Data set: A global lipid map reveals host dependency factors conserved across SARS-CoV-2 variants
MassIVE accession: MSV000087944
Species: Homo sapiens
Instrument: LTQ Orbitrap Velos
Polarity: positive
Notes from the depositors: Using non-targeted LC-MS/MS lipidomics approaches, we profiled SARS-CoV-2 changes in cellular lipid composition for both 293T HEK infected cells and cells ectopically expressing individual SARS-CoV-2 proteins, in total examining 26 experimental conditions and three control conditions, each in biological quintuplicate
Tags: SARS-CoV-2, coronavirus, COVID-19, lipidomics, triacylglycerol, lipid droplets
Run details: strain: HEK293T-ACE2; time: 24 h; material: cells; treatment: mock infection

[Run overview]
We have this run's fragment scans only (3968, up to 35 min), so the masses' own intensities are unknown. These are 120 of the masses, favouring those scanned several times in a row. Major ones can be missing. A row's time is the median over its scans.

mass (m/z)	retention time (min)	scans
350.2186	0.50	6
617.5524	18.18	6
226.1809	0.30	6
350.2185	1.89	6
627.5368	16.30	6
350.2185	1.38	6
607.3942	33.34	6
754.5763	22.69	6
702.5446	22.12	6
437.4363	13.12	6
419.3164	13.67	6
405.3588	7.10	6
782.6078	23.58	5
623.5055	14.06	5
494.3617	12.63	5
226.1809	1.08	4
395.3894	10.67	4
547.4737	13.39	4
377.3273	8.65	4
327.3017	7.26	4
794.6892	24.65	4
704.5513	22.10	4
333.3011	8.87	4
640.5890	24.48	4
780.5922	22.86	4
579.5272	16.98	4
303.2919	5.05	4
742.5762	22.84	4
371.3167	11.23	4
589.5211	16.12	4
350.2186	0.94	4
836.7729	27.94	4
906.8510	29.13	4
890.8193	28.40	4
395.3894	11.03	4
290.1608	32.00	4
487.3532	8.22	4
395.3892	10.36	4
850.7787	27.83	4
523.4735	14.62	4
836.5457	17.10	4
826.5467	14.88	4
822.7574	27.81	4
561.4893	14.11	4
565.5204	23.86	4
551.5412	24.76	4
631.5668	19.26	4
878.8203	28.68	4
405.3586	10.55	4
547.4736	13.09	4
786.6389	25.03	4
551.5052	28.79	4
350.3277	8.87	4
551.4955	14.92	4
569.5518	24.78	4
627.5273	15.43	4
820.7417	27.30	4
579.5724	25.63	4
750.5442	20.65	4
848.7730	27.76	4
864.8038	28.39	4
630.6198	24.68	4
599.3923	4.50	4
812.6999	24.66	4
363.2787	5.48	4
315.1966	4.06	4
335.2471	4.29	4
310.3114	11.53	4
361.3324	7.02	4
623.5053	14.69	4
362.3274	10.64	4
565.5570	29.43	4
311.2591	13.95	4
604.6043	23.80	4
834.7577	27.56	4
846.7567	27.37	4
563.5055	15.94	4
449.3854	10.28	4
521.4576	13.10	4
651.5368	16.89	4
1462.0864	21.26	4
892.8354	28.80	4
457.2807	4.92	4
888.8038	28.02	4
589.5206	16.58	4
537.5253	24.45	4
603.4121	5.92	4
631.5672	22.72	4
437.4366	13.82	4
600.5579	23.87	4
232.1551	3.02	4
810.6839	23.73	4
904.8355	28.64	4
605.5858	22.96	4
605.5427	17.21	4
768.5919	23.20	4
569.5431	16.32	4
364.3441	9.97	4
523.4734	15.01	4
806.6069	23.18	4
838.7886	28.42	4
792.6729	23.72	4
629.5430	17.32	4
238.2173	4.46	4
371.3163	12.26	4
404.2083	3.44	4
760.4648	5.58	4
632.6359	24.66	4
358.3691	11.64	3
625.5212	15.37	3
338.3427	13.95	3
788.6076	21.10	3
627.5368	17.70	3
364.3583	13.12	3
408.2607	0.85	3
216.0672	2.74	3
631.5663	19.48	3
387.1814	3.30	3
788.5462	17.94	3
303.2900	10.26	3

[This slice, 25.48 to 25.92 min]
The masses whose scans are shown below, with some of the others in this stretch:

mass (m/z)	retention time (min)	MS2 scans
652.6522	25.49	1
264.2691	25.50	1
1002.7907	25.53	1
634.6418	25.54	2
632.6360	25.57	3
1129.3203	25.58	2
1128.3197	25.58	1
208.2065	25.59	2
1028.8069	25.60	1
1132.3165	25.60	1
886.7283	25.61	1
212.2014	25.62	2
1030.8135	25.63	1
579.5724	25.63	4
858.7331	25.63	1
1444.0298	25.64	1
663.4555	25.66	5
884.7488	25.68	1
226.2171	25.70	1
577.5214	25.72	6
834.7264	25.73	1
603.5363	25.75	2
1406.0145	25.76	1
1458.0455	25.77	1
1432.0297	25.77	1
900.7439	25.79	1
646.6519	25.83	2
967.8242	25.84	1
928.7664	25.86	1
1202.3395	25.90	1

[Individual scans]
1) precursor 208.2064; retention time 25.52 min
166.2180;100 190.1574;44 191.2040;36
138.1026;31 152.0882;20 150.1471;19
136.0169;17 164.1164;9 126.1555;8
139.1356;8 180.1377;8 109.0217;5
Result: Best ion formula, uncertain: C14H26N+. Some main peaks are unassigned, so the spectrum may be mixed.

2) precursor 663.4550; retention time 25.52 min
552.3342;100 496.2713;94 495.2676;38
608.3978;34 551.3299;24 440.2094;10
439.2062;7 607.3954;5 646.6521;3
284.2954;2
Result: Likely Tris(2,4-di-tert-butylphenyl)phosphate, CC(C)(C)c1ccc(OP(=O)(Oc2ccc(C(C)(C)C)cc2C(C)(C)C)Oc2ccc(C(C)(C)C)cc2C(C)(C)C)c(C(C)(C)C)c1 (C42H63O4P, [M+H]+).

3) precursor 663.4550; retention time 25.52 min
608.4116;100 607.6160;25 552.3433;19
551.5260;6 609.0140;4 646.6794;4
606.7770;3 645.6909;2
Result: Composition C42H64O4P+; not identified further. This scan alone may not settle the call.

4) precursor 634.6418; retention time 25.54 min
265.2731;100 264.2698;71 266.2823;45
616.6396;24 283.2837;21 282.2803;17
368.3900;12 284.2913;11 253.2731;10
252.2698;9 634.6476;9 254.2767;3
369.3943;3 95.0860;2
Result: Composition C42H82NO2+; not identified further. The selected precursor is its M+2 isotope peak.

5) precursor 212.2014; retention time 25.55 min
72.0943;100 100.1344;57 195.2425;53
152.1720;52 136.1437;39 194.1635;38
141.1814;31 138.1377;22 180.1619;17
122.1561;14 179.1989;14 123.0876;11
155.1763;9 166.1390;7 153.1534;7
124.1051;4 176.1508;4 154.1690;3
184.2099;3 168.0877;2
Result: Best ion formula, uncertain: C13H26NO+. Some main peaks are unassigned, so the spectrum may be mixed.

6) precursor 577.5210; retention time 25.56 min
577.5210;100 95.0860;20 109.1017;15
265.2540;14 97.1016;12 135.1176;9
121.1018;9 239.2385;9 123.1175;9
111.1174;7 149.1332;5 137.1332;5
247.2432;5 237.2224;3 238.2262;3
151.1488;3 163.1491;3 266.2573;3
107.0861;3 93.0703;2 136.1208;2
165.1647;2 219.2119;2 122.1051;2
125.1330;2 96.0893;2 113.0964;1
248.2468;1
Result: Composition C37H69O4+; not identified further.
Assigned peaks: 577.5210 C37H69O4+ precursor; 265.2540 C18H33O+; 247.2432 C18H31+; 239.2385 C16H31O+; 237.2224 C16H29O+; 219.2119 C16H27+; 165.1647 C12H21+; 163.1491 C12H19+; 151.1488 C11H19+; 149.1332 C11H17+; 137.1332 C10H17+; 135.1176 C10H15+; 125.1330 C9H17+; 123.1175 C9H15+; 121.1018 C9H13+; 113.0964 C7H13O+; 111.1174 C8H15+; 109.1017 C8H13+; 107.0861 C8H11+; 97.1016 C7H13+; 95.0860 C7H11+; 93.0703 C7H9+

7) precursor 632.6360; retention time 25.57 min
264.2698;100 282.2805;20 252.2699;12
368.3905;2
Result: Lipid: Cer 18:1;O2/24:0 (C42H83NO3, [M+H-H2O]+).
Assigned peaks: 282.2805 C18H36NO+; 264.2698 C18H34N+; 252.2699 C17H34N+

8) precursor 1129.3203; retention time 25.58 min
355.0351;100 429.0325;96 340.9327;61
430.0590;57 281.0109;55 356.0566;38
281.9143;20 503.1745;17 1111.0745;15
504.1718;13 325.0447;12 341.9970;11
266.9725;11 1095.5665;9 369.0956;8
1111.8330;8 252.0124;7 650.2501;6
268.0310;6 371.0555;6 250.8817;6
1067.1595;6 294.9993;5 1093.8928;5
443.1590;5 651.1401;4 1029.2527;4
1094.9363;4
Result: Reads as siloxane background ion. This scan alone may not settle the call.

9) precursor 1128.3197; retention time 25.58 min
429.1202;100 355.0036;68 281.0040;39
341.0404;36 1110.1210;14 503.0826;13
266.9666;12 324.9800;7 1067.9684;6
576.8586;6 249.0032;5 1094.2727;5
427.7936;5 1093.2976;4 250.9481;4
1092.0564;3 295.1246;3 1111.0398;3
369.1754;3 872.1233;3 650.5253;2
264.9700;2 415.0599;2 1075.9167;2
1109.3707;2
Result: Reads as siloxane background ion. This scan alone may not settle the call.

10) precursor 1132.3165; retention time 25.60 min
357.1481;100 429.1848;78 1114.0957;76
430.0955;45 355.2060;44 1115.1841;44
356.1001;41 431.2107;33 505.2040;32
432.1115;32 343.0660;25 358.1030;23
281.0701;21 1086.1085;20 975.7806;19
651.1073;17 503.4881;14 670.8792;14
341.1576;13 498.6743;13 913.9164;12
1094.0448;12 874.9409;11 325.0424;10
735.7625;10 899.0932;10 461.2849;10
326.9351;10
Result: Reads as siloxane background ion. This scan alone may not settle the call.

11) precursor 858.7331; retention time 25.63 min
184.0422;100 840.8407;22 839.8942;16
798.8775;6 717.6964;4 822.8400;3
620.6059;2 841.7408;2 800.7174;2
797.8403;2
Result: Best ion formula, uncertain: C50H101NO7P+. This scan alone may not settle the call.

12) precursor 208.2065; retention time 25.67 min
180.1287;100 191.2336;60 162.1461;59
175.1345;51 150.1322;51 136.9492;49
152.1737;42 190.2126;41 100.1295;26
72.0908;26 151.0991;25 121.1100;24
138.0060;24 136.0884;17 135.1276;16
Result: Best ion formula, uncertain: C14H26N+. Some main peaks are unassigned, so the spectrum may be mixed.

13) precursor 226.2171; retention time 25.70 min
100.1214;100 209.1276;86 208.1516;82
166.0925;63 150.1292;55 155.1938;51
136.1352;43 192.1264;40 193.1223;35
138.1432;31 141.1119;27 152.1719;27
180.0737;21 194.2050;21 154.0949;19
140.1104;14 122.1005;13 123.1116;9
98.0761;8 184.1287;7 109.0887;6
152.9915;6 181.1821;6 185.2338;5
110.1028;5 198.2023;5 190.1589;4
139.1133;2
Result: Best ion formula, uncertain: C14H28NO+. This scan alone may not settle the call. Some main peaks are unassigned, so the spectrum may be mixed.

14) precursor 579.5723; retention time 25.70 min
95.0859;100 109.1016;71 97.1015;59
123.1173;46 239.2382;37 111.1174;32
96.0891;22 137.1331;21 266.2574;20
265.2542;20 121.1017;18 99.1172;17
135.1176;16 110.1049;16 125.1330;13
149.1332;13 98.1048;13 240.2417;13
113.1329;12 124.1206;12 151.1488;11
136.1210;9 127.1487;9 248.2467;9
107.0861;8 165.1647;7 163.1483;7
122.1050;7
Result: Candidate ion formulas, none certain: C38H75O3+, score 0.58. Top candidate: [M+H]+ of C38H74O3. If C38H75O3+: assigned ions: 265.2542 C18H33O+, 239.2382 C16H31O+, 165.1647 C12H21+, 163.1483 C12H19+, 151.1488 C11H19+, 149.1332 C11H17+, 137.1331 C10H17+, 135.1176 C10H15+, 127.1487 C9H19+, 125.1330 C9H17+, 123.1173 C9H15+, 121.1017 C9H13+, 113.1329 C8H17+, 111.1174 C8H15+, 109.1016 C8H13+, 107.0861 C8H11+, 99.1172 C7H15+, 97.1015 C7H13+, 95.0859 C7H11+.

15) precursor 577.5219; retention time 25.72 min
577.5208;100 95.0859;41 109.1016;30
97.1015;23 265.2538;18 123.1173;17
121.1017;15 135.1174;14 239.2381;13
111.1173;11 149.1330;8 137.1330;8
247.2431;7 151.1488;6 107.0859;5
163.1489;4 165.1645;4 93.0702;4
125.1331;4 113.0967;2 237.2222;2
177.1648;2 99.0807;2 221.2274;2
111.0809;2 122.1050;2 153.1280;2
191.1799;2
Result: Composition C37H69O4+; not identified further.
Assigned peaks: 577.5208 C37H69O4+ precursor; 265.2538 C18H33O+; 247.2431 C18H31+; 239.2381 C16H31O+; 237.2222 C16H29O+; 221.2274 C16H29+; 177.1648 C13H21+; 165.1645 C12H21+; 163.1489 C12H19+; 153.1280 C10H17O+; 151.1488 C11H19+; 149.1330 C11H17+; 137.1330 C10H17+; 135.1174 C10H15+; 125.1331 C9H17+; 123.1173 C9H15+; 121.1017 C9H13+; 113.0967 C7H13O+; 111.1173 C8H15+; 111.0809 C7H11O+; 109.1016 C8H13+; 107.0859 C8H11+; 99.0807 C6H11O+; 97.1015 C7H13+; 95.0859 C7H11+; 93.0702 C7H9+

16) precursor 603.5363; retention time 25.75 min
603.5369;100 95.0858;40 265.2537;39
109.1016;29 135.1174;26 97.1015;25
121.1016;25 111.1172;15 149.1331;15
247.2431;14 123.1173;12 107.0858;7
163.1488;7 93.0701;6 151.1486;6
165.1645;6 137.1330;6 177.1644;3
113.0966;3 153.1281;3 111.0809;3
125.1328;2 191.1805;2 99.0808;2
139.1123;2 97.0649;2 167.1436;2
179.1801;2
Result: Likely formula C39H72O5 ([M+H-H2O]+, ion C39H71O4+). Class: Glycerolipids.
Assigned peaks: 603.5369 C39H71O4+ precursor; 265.2537 C18H33O+; 247.2431 C18H31+; 191.1805 C14H23+; 177.1644 C13H21+; 167.1436 C11H19O+; 165.1645 C12H21+; 163.1488 C12H19+; 153.1281 C10H17O+; 151.1486 C11H19+; 149.1331 C11H17+; 139.1123 C9H15O+; 137.1330 C10H17+; 135.1174 C10H15+; 125.1328 C9H17+; 123.1173 C9H15+; 121.1016 C9H13+; 113.0966 C7H13O+; 111.1172 C8H15+; 111.0809 C7H11O+; 109.1016 C8H13+; 107.0858 C8H11+; 99.0808 C6H11O+; 97.1015 C7H13+; 97.0649 C6H9O+; 95.0858 C7H11+; 93.0701 C7H9+

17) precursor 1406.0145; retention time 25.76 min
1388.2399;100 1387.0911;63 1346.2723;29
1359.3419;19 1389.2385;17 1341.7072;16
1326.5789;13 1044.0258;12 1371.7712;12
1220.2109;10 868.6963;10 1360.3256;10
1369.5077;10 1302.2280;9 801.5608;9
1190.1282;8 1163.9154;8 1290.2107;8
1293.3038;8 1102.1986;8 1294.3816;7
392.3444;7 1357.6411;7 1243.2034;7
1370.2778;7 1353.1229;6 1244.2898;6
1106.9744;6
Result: Best ion formula, uncertain: C77H147O17P2+. This ion alone may not settle the call. Some main peaks are unassigned, so the spectrum may be mixed.

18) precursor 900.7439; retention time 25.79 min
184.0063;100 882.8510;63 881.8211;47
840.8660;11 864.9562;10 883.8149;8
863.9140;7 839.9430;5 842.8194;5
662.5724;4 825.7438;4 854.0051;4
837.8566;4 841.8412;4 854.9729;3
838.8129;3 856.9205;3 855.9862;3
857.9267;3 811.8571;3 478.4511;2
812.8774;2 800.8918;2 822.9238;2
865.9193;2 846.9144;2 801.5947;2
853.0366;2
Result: Best ion formula, uncertain: C52H103NO8P+. This scan alone may not settle the call.

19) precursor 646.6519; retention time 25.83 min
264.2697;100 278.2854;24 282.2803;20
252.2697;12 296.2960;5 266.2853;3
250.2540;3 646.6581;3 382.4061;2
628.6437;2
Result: Level 3: Cer 18:1;O2/25:0 | C43H85NO3 | [M+H-H2O]+.
Assigned peaks: 646.6581 C43H84NO2+ precursor; 296.2960 C19H38NO+; 282.2803 C18H36NO+; 278.2854 C19H36N+; 264.2697 C18H34N+; 252.2697 C17H34N+

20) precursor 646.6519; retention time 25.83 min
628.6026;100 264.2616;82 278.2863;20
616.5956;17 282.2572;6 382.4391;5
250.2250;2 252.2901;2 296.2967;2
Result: Best ion formula, uncertain: C43H84NO2+. This scan alone may not settle the call. Some main peaks are unassigned, so the spectrum may be mixed.

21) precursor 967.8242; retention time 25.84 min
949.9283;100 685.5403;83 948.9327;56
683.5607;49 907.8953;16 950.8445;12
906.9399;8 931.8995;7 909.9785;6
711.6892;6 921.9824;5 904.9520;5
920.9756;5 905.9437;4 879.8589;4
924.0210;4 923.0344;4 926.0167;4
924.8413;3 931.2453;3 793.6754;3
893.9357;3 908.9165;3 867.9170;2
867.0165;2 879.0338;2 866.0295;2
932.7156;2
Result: Best ion formula, uncertain: C57H112N2O7P+. This scan alone may not settle the call.

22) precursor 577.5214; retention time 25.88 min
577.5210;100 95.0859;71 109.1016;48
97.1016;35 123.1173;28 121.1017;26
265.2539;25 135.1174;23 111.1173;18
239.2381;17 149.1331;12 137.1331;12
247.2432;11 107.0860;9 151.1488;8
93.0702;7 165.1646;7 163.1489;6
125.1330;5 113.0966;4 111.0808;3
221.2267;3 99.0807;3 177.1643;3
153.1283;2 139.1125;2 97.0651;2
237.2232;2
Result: Composition C37H69O4+; not identified further. Class: Glycerolipids.
Assigned peaks: 577.5210 C37H69O4+ precursor; 265.2539 C18H33O+; 247.2432 C18H31+; 239.2381 C16H31O+; 221.2267 C16H29+; 165.1646 C12H21+; 163.1489 C12H19+; 151.1488 C11H19+; 149.1331 C11H17+; 137.1331 C10H17+; 135.1174 C10H15+; 125.1330 C9H17+; 123.1173 C9H15+; 121.1017 C9H13+; 113.0966 C7H13O+; 111.1173 C8H15+; 111.0808 C7H11O+; 109.1016 C8H13+; 107.0860 C8H11+; 97.1016 C7H13+; 95.0859 C7H11+; 93.0702 C7H9+

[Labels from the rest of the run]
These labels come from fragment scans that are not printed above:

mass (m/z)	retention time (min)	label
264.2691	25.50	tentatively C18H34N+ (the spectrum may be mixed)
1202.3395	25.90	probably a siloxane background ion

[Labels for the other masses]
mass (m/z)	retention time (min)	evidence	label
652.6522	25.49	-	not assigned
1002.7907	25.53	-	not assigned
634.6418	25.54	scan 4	perhaps an isotope peak of C42H82NO2+
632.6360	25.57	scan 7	Cer 18:1;O2/24:0, C42H83NO3 [M+H-H2O]+
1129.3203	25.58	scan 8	probably a siloxane background ion
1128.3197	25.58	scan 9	probably a siloxane background ion
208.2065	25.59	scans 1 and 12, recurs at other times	tentatively C14H26N+ (the spectrum may be mixed) (perhaps background, or a peak's tail)
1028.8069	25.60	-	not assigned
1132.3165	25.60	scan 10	probably a siloxane background ion
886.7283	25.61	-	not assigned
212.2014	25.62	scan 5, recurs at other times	tentatively C13H26NO+ (the spectrum may be mixed) (perhaps background, or a peak's tail)
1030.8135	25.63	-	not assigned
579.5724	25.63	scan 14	not assigned
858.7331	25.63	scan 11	tentatively C50H101NO7P+
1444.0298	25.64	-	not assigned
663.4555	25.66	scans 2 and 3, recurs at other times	likely Tris(2,4-di-tert-butylphenyl)phosphate, C42H63O4P [M+H]+, usually a lab contaminant (perhaps background, or a peak's tail)
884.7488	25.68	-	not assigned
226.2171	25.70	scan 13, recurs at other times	tentatively C14H28NO+ (the spectrum may be mixed) (perhaps background, or a peak's tail)
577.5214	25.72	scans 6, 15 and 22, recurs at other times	C37H69O4+ (perhaps background, or a peak's tail)
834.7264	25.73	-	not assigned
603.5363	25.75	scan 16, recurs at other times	probably C39H72O5 [M+H-H2O]+ (perhaps background, or a peak's tail)
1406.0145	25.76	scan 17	tentatively C77H147O17P2+ (the spectrum may be mixed)
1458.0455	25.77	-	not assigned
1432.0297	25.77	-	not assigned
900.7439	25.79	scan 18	tentatively C52H103NO8P+
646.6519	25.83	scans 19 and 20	Cer 18:1;O2/25:0, C43H85NO3 [M+H-H2O]+
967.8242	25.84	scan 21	tentatively C57H112N2O7P+
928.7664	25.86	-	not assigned